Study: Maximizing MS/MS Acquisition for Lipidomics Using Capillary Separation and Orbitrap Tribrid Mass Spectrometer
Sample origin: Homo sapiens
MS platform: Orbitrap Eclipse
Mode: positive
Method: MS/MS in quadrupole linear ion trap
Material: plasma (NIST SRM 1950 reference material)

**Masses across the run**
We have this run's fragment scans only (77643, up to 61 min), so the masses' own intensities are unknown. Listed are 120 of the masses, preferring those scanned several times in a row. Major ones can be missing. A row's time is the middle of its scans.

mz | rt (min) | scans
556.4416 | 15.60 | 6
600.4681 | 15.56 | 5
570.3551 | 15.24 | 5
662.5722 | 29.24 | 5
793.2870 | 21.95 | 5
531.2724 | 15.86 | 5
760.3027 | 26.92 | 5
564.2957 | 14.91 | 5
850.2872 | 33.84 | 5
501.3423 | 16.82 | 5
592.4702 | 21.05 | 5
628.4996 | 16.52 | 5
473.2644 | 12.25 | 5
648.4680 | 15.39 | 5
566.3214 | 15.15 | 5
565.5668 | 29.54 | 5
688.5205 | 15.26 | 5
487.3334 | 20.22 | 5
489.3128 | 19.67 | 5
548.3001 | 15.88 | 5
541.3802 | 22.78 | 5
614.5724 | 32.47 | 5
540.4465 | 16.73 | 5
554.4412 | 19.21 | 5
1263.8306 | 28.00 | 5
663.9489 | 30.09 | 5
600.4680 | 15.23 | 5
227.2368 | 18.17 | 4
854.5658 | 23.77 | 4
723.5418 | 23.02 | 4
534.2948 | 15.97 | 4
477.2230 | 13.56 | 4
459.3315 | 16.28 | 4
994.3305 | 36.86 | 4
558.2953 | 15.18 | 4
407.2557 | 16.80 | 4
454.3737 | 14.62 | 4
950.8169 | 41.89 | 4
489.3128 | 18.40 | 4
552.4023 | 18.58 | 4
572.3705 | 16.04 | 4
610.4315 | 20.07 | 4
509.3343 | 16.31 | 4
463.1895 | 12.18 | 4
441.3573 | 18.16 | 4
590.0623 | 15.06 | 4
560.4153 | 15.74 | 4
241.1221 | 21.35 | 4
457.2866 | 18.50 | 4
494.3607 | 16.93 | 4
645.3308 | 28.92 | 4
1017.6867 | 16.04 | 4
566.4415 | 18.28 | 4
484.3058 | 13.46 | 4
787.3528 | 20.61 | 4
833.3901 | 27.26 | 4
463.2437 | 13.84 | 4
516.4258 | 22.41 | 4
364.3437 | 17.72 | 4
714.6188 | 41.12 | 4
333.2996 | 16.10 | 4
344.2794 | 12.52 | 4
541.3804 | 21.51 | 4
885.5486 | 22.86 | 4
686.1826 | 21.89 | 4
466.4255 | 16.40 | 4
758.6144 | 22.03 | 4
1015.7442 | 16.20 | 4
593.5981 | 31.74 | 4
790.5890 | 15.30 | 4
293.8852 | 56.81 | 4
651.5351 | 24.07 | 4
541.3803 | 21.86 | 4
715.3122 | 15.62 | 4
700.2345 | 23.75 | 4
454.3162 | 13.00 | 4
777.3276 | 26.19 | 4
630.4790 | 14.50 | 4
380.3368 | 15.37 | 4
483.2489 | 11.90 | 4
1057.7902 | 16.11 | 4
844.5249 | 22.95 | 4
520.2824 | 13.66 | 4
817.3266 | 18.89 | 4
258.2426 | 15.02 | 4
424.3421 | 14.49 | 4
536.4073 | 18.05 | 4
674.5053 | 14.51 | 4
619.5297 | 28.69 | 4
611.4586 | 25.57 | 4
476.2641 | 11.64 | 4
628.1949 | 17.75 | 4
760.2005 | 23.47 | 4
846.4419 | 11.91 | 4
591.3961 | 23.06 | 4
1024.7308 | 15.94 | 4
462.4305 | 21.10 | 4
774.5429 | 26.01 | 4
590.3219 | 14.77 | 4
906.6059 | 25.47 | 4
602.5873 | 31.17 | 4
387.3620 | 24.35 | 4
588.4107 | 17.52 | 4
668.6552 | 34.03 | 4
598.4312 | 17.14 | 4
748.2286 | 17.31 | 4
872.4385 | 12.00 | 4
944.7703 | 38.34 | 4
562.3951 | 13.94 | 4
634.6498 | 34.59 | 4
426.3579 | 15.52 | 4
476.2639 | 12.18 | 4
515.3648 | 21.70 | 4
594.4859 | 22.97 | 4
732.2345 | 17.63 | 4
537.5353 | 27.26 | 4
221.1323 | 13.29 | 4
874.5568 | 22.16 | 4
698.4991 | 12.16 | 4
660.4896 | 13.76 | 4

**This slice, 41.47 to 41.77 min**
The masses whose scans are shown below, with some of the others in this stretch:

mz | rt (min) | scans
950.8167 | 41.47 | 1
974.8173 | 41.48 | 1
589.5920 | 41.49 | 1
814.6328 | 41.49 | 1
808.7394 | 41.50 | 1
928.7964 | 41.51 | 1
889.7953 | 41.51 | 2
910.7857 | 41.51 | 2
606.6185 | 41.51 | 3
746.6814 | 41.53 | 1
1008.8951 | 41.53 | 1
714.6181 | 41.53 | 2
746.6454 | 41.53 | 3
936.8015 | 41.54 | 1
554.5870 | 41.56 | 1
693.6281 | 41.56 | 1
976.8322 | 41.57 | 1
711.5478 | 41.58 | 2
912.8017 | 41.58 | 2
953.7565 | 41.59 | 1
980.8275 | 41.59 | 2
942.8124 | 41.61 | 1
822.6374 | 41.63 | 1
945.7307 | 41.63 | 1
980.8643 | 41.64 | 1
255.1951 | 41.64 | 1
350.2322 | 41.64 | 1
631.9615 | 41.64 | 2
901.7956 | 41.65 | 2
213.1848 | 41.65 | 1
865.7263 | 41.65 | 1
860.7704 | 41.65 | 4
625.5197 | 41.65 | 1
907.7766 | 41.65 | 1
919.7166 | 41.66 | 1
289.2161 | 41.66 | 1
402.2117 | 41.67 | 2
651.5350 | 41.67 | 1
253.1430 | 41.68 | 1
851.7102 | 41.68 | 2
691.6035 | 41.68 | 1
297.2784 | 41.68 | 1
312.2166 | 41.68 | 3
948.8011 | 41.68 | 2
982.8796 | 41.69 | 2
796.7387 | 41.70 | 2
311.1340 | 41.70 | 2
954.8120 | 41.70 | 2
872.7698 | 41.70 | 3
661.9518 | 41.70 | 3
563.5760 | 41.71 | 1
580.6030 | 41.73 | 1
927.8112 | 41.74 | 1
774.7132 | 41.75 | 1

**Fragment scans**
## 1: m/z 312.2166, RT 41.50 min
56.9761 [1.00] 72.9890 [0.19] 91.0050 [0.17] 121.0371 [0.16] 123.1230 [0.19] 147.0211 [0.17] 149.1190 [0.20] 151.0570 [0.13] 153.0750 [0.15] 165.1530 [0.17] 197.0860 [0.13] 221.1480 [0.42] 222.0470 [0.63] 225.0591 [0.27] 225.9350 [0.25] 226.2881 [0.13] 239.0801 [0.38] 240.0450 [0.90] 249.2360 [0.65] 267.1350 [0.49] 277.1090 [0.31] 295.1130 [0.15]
Tentative composition C17H30NO4+. Much of the strong signal is not assigned to this ion.

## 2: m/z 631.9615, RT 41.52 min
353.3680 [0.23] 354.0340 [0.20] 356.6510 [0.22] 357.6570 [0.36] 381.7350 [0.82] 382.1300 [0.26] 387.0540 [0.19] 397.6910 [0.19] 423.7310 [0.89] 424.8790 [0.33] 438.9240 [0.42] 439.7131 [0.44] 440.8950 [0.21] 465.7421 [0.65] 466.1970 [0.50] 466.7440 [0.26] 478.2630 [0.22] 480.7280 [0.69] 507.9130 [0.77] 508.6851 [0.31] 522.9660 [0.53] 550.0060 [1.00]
Reads as inorganic or metal-containing ion. (p = 0.65)

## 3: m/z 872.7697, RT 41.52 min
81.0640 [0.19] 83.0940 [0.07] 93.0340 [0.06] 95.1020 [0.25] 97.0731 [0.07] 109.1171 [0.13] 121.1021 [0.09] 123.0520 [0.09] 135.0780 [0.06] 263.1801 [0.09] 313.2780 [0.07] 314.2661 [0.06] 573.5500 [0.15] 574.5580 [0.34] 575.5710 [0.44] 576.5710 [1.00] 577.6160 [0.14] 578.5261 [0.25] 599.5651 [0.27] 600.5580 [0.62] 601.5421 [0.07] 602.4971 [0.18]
Tentative composition C55H102NO6+.

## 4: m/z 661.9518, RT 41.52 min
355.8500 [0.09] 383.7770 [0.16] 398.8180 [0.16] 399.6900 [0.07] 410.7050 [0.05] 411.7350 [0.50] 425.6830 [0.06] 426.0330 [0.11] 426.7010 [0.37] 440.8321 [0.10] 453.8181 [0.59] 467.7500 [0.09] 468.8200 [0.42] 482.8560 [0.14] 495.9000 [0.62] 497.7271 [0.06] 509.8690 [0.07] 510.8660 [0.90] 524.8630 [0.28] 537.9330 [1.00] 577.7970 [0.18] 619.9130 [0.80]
Reads as inorganic or metal-containing ion. (p = 0.65)

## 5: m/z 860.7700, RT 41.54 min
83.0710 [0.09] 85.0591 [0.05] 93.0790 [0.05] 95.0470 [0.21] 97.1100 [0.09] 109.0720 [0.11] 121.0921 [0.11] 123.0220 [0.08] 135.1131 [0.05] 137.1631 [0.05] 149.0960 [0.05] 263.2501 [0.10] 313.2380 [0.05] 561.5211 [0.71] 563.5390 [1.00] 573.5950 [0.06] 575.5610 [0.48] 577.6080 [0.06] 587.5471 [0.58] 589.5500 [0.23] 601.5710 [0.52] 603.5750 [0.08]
Tentative composition C54H102NO6+. (p = 0.89).
Peak assignments:
  149.0960 C10H13O+
  561.5211 C37H69O3+
  563.5390 C37H71O3+
  573.5950 C40H77O+

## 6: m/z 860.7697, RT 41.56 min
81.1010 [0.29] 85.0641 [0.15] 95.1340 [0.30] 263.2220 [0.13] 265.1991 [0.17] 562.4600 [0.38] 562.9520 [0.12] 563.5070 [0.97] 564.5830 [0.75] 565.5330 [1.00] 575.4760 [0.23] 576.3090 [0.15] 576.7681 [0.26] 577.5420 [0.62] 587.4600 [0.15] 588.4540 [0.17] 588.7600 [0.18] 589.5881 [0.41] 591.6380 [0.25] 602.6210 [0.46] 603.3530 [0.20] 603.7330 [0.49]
Tentative composition C54H102NO6+.

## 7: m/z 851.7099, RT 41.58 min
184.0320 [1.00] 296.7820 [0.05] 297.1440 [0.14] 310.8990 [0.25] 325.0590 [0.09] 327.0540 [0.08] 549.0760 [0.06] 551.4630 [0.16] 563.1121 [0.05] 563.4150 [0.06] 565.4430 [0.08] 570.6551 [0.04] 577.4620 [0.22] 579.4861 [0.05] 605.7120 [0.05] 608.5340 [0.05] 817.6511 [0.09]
Tentative composition C53H96NaO6+. Another ion of the same compound would help confirm this.

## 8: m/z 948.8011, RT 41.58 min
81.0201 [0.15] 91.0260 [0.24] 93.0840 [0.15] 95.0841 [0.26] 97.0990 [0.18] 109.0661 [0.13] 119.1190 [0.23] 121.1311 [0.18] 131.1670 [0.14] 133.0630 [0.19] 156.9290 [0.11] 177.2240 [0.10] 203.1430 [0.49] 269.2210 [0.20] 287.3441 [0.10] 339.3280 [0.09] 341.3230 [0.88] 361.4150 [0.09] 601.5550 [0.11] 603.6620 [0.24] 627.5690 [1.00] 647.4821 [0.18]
Composition C61H106NO6+; not identified further.

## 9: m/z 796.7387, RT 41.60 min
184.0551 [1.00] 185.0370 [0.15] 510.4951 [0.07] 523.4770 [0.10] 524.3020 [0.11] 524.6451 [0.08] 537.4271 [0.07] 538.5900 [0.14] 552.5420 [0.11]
Tentative composition C49H98NO6+. Much of the strong signal is not assigned to this ion.

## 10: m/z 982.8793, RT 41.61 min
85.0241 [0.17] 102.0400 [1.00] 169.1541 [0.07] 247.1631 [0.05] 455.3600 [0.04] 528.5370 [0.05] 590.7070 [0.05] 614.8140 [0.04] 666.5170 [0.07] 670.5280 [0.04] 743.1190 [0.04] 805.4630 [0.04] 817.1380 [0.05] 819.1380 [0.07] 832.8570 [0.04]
Tentative composition C63H116NO6+. Much of the strong signal is not assigned to this ion.

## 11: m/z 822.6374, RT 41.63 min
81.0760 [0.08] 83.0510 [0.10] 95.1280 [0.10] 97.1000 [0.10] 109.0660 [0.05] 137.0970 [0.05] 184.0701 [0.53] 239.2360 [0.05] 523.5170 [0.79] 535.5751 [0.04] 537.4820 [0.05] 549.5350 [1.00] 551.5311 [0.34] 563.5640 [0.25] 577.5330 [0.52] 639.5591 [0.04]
Tentative composition C48H89NO7P+.

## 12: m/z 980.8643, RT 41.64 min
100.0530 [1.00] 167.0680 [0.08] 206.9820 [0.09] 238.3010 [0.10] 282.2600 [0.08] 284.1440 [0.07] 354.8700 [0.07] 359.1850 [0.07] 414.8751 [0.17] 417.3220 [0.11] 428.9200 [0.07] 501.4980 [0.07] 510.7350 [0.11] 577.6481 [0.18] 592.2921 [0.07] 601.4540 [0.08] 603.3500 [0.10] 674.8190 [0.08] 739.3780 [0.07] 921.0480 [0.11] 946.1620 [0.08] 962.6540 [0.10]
Tentative composition C63H114NO6+.

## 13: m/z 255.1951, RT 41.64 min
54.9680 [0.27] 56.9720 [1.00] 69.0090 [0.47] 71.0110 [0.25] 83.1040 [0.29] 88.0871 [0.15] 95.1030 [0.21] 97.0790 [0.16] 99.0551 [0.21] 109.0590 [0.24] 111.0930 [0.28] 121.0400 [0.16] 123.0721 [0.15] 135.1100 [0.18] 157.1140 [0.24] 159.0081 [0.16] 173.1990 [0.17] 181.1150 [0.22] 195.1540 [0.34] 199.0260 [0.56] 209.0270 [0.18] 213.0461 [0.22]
Not annotated.

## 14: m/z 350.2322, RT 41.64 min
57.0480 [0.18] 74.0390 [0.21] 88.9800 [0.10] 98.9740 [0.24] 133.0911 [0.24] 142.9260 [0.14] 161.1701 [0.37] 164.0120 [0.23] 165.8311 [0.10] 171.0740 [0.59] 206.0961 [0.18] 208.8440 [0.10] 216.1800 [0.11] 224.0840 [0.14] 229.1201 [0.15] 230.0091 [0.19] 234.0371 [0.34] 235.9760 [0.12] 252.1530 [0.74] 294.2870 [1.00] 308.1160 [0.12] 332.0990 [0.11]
Tentative composition C20H32NO4+. Much of the strong signal is not assigned to this ion.

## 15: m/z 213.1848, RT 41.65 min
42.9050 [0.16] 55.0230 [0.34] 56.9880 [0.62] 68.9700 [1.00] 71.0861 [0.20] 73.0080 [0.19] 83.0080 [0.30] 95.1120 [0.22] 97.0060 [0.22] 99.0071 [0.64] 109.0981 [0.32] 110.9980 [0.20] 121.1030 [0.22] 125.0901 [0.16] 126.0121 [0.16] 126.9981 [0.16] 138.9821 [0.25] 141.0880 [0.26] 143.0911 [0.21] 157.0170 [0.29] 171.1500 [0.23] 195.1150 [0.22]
Tentative composition C13H25O2+. Much of the strong signal is not assigned to this ion.

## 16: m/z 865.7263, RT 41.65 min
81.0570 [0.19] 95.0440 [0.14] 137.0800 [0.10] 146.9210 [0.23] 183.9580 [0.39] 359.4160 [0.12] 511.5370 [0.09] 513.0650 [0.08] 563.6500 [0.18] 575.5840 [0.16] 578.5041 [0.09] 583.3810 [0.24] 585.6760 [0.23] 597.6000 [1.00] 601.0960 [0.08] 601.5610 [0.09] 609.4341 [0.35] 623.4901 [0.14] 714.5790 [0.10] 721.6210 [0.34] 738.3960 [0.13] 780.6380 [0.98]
Tentative composition C54H98NaO6+. Another ion of the same compound would help confirm this.

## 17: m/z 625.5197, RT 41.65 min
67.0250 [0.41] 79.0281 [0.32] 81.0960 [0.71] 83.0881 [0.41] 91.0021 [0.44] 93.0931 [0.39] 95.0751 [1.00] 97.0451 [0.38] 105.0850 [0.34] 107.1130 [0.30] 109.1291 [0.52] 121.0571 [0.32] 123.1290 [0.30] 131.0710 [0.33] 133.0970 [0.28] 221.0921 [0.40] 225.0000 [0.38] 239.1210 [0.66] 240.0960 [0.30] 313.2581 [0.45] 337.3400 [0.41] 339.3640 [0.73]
Tentative composition C39H70NaO4+. Another ion of the same compound would help confirm this. Much of the strong signal is not assigned to this ion.

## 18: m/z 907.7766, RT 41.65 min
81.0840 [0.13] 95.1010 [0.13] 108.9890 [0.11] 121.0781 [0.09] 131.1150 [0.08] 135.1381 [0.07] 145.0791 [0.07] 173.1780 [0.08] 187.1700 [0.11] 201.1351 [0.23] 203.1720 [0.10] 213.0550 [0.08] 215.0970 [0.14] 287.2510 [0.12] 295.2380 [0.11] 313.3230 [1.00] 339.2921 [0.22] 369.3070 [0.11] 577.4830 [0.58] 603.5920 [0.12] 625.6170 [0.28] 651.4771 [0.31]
Tentative composition C59H103O6+. A better scan would help confirm this. Much of the strong signal is not assigned to this ion.

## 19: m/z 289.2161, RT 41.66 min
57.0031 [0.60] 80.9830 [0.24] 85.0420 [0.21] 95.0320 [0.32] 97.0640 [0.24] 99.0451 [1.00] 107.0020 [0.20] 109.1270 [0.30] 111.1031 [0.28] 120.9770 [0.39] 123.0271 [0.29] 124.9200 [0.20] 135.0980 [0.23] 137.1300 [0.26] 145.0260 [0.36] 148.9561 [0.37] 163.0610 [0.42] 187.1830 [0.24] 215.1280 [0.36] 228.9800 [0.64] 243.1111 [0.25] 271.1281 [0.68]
Tentative composition C19H29O2+. Much of the strong signal is not assigned to this ion.

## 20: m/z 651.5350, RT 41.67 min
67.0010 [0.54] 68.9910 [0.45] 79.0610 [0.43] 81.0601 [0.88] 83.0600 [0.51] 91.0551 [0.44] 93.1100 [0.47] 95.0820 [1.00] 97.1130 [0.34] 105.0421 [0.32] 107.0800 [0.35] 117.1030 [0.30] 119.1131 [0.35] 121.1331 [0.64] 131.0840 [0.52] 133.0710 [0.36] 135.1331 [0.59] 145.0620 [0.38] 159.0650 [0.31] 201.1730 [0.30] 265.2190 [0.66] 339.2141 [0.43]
Tentative composition C43H71O4+.

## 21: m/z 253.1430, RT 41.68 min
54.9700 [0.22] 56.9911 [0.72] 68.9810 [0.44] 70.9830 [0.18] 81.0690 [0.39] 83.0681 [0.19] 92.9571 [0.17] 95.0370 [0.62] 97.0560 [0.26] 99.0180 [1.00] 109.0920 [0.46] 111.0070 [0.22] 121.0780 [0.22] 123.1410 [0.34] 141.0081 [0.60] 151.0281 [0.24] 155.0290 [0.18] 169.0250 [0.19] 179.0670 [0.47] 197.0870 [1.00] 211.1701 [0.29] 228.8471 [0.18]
No confident match or formula.

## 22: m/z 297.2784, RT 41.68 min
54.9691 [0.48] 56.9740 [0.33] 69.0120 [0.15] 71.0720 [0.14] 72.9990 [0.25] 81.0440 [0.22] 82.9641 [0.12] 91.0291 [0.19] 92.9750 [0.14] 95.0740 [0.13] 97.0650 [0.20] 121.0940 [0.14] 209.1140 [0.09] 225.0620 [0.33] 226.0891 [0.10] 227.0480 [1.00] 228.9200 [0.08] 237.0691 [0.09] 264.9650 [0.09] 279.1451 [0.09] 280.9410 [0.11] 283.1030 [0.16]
Unassigned.

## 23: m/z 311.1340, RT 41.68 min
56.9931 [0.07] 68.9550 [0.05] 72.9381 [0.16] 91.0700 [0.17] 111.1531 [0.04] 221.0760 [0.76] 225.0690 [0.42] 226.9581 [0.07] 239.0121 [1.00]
Reads as siloxane background ion. A better scan would help confirm this. (p = 0.93)

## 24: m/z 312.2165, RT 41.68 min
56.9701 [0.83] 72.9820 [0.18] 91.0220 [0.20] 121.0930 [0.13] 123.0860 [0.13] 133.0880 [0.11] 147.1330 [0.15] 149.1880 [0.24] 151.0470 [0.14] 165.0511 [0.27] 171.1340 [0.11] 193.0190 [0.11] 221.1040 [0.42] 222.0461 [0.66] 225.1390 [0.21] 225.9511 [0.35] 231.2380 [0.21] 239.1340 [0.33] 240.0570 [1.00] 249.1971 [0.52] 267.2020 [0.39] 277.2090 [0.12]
Tentative composition C17H30NO4+. A better scan would help confirm this. Much of the strong signal is not assigned to this ion.

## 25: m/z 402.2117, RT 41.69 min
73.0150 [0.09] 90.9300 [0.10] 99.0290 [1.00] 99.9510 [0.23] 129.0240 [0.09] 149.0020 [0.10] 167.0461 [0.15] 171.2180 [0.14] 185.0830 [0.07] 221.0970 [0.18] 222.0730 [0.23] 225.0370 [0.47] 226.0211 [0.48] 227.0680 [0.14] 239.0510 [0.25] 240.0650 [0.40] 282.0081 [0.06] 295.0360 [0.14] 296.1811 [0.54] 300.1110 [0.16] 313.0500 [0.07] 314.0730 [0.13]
Reads as siloxane background ion. A better scan would help confirm this. (p = 0.93)

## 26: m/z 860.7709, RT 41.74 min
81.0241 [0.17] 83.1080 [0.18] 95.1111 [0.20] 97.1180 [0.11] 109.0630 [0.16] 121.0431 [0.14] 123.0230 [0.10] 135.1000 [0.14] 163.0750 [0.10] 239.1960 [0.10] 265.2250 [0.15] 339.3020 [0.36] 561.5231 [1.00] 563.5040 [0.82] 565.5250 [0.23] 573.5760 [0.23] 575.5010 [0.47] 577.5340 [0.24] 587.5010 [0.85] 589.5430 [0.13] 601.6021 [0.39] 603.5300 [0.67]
triacylglycerol; TG 51:3; C54H98O6; [M+NH4]+.
Peak assignments:
  163.0750 C10H11O2+
  561.5231 C37H69O3+
  575.5010 C37H67O4+
  587.5010 C38H67O4+
  589.5430 C38H71NO3+•

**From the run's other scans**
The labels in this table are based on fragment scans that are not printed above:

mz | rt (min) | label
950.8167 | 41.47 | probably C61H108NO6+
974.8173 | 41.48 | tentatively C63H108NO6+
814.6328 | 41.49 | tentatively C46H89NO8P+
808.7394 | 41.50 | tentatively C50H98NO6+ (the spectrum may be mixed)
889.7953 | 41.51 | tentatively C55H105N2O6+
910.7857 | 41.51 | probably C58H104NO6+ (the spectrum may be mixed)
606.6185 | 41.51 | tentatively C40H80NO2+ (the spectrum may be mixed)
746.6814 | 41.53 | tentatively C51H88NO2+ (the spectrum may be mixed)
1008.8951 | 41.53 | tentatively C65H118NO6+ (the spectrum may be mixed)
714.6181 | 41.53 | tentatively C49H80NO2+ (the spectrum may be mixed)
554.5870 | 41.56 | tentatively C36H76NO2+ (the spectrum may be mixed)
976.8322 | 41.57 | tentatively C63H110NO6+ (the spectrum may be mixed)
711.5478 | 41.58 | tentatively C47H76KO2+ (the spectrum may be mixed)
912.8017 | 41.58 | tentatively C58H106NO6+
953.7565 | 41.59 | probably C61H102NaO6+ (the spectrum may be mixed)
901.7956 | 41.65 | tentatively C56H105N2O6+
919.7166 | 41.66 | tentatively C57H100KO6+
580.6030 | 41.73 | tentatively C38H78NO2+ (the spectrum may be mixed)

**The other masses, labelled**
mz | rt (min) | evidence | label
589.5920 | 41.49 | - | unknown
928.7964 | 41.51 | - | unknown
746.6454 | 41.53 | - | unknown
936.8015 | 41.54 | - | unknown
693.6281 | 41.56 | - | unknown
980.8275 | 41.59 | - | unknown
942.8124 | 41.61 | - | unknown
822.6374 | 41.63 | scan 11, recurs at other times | tentatively C48H89NO7P+ (perhaps background, or a peak's tail)
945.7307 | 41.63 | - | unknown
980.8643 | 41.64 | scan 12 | tentatively C63H114NO6+
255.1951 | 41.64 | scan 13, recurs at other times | unknown (perhaps background, or a peak's tail)
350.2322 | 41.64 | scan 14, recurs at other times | tentatively C20H32NO4+ (the spectrum may be mixed) (perhaps background, or a peak's tail)
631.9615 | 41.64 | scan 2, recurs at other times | probably an inorganic or metal-containing ion (perhaps background, or a peak's tail)
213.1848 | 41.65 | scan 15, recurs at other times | tentatively C13H25O2+ (the spectrum may be mixed) (perhaps background, or a peak's tail)
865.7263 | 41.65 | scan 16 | tentatively C54H98NaO6+
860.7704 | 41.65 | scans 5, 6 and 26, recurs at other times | TG 51:3, C54H98O6 [M+NH4]+ (perhaps background, or a peak's tail)
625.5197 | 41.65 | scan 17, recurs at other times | tentatively C39H70NaO4+ (the spectrum may be mixed) (perhaps background, or a peak's tail)
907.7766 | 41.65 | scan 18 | tentatively C59H103O6+ (the spectrum may be mixed)
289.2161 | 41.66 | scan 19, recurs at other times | tentatively C19H29O2+ (the spectrum may be mixed) (perhaps background, or a peak's tail)
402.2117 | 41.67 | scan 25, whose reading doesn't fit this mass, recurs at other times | unknown (perhaps background, or a peak's tail)
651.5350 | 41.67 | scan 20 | tentatively C43H71O4+
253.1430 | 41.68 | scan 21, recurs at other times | unknown (perhaps background, or a peak's tail)
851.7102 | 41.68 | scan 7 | tentatively C53H96NaO6+
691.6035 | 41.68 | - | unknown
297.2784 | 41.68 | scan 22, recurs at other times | unknown (perhaps background, or a peak's tail)
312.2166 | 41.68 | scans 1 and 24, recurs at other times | tentatively C17H30NO4+ (the spectrum may be mixed) (perhaps background, or a peak's tail)
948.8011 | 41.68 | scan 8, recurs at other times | probably C61H106NO6+ (perhaps background, or a peak's tail)
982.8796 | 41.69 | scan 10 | tentatively C63H116NO6+ (the spectrum may be mixed)
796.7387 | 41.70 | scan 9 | tentatively C49H98NO6+ (the spectrum may be mixed)
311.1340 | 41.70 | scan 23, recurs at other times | probably a siloxane background ion (perhaps background, or a peak's tail)
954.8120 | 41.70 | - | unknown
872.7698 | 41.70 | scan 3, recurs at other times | tentatively C55H102NO6+ (perhaps background, or a peak's tail)
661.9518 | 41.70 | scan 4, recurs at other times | probably an inorganic or metal-containing ion (perhaps background, or a peak's tail)
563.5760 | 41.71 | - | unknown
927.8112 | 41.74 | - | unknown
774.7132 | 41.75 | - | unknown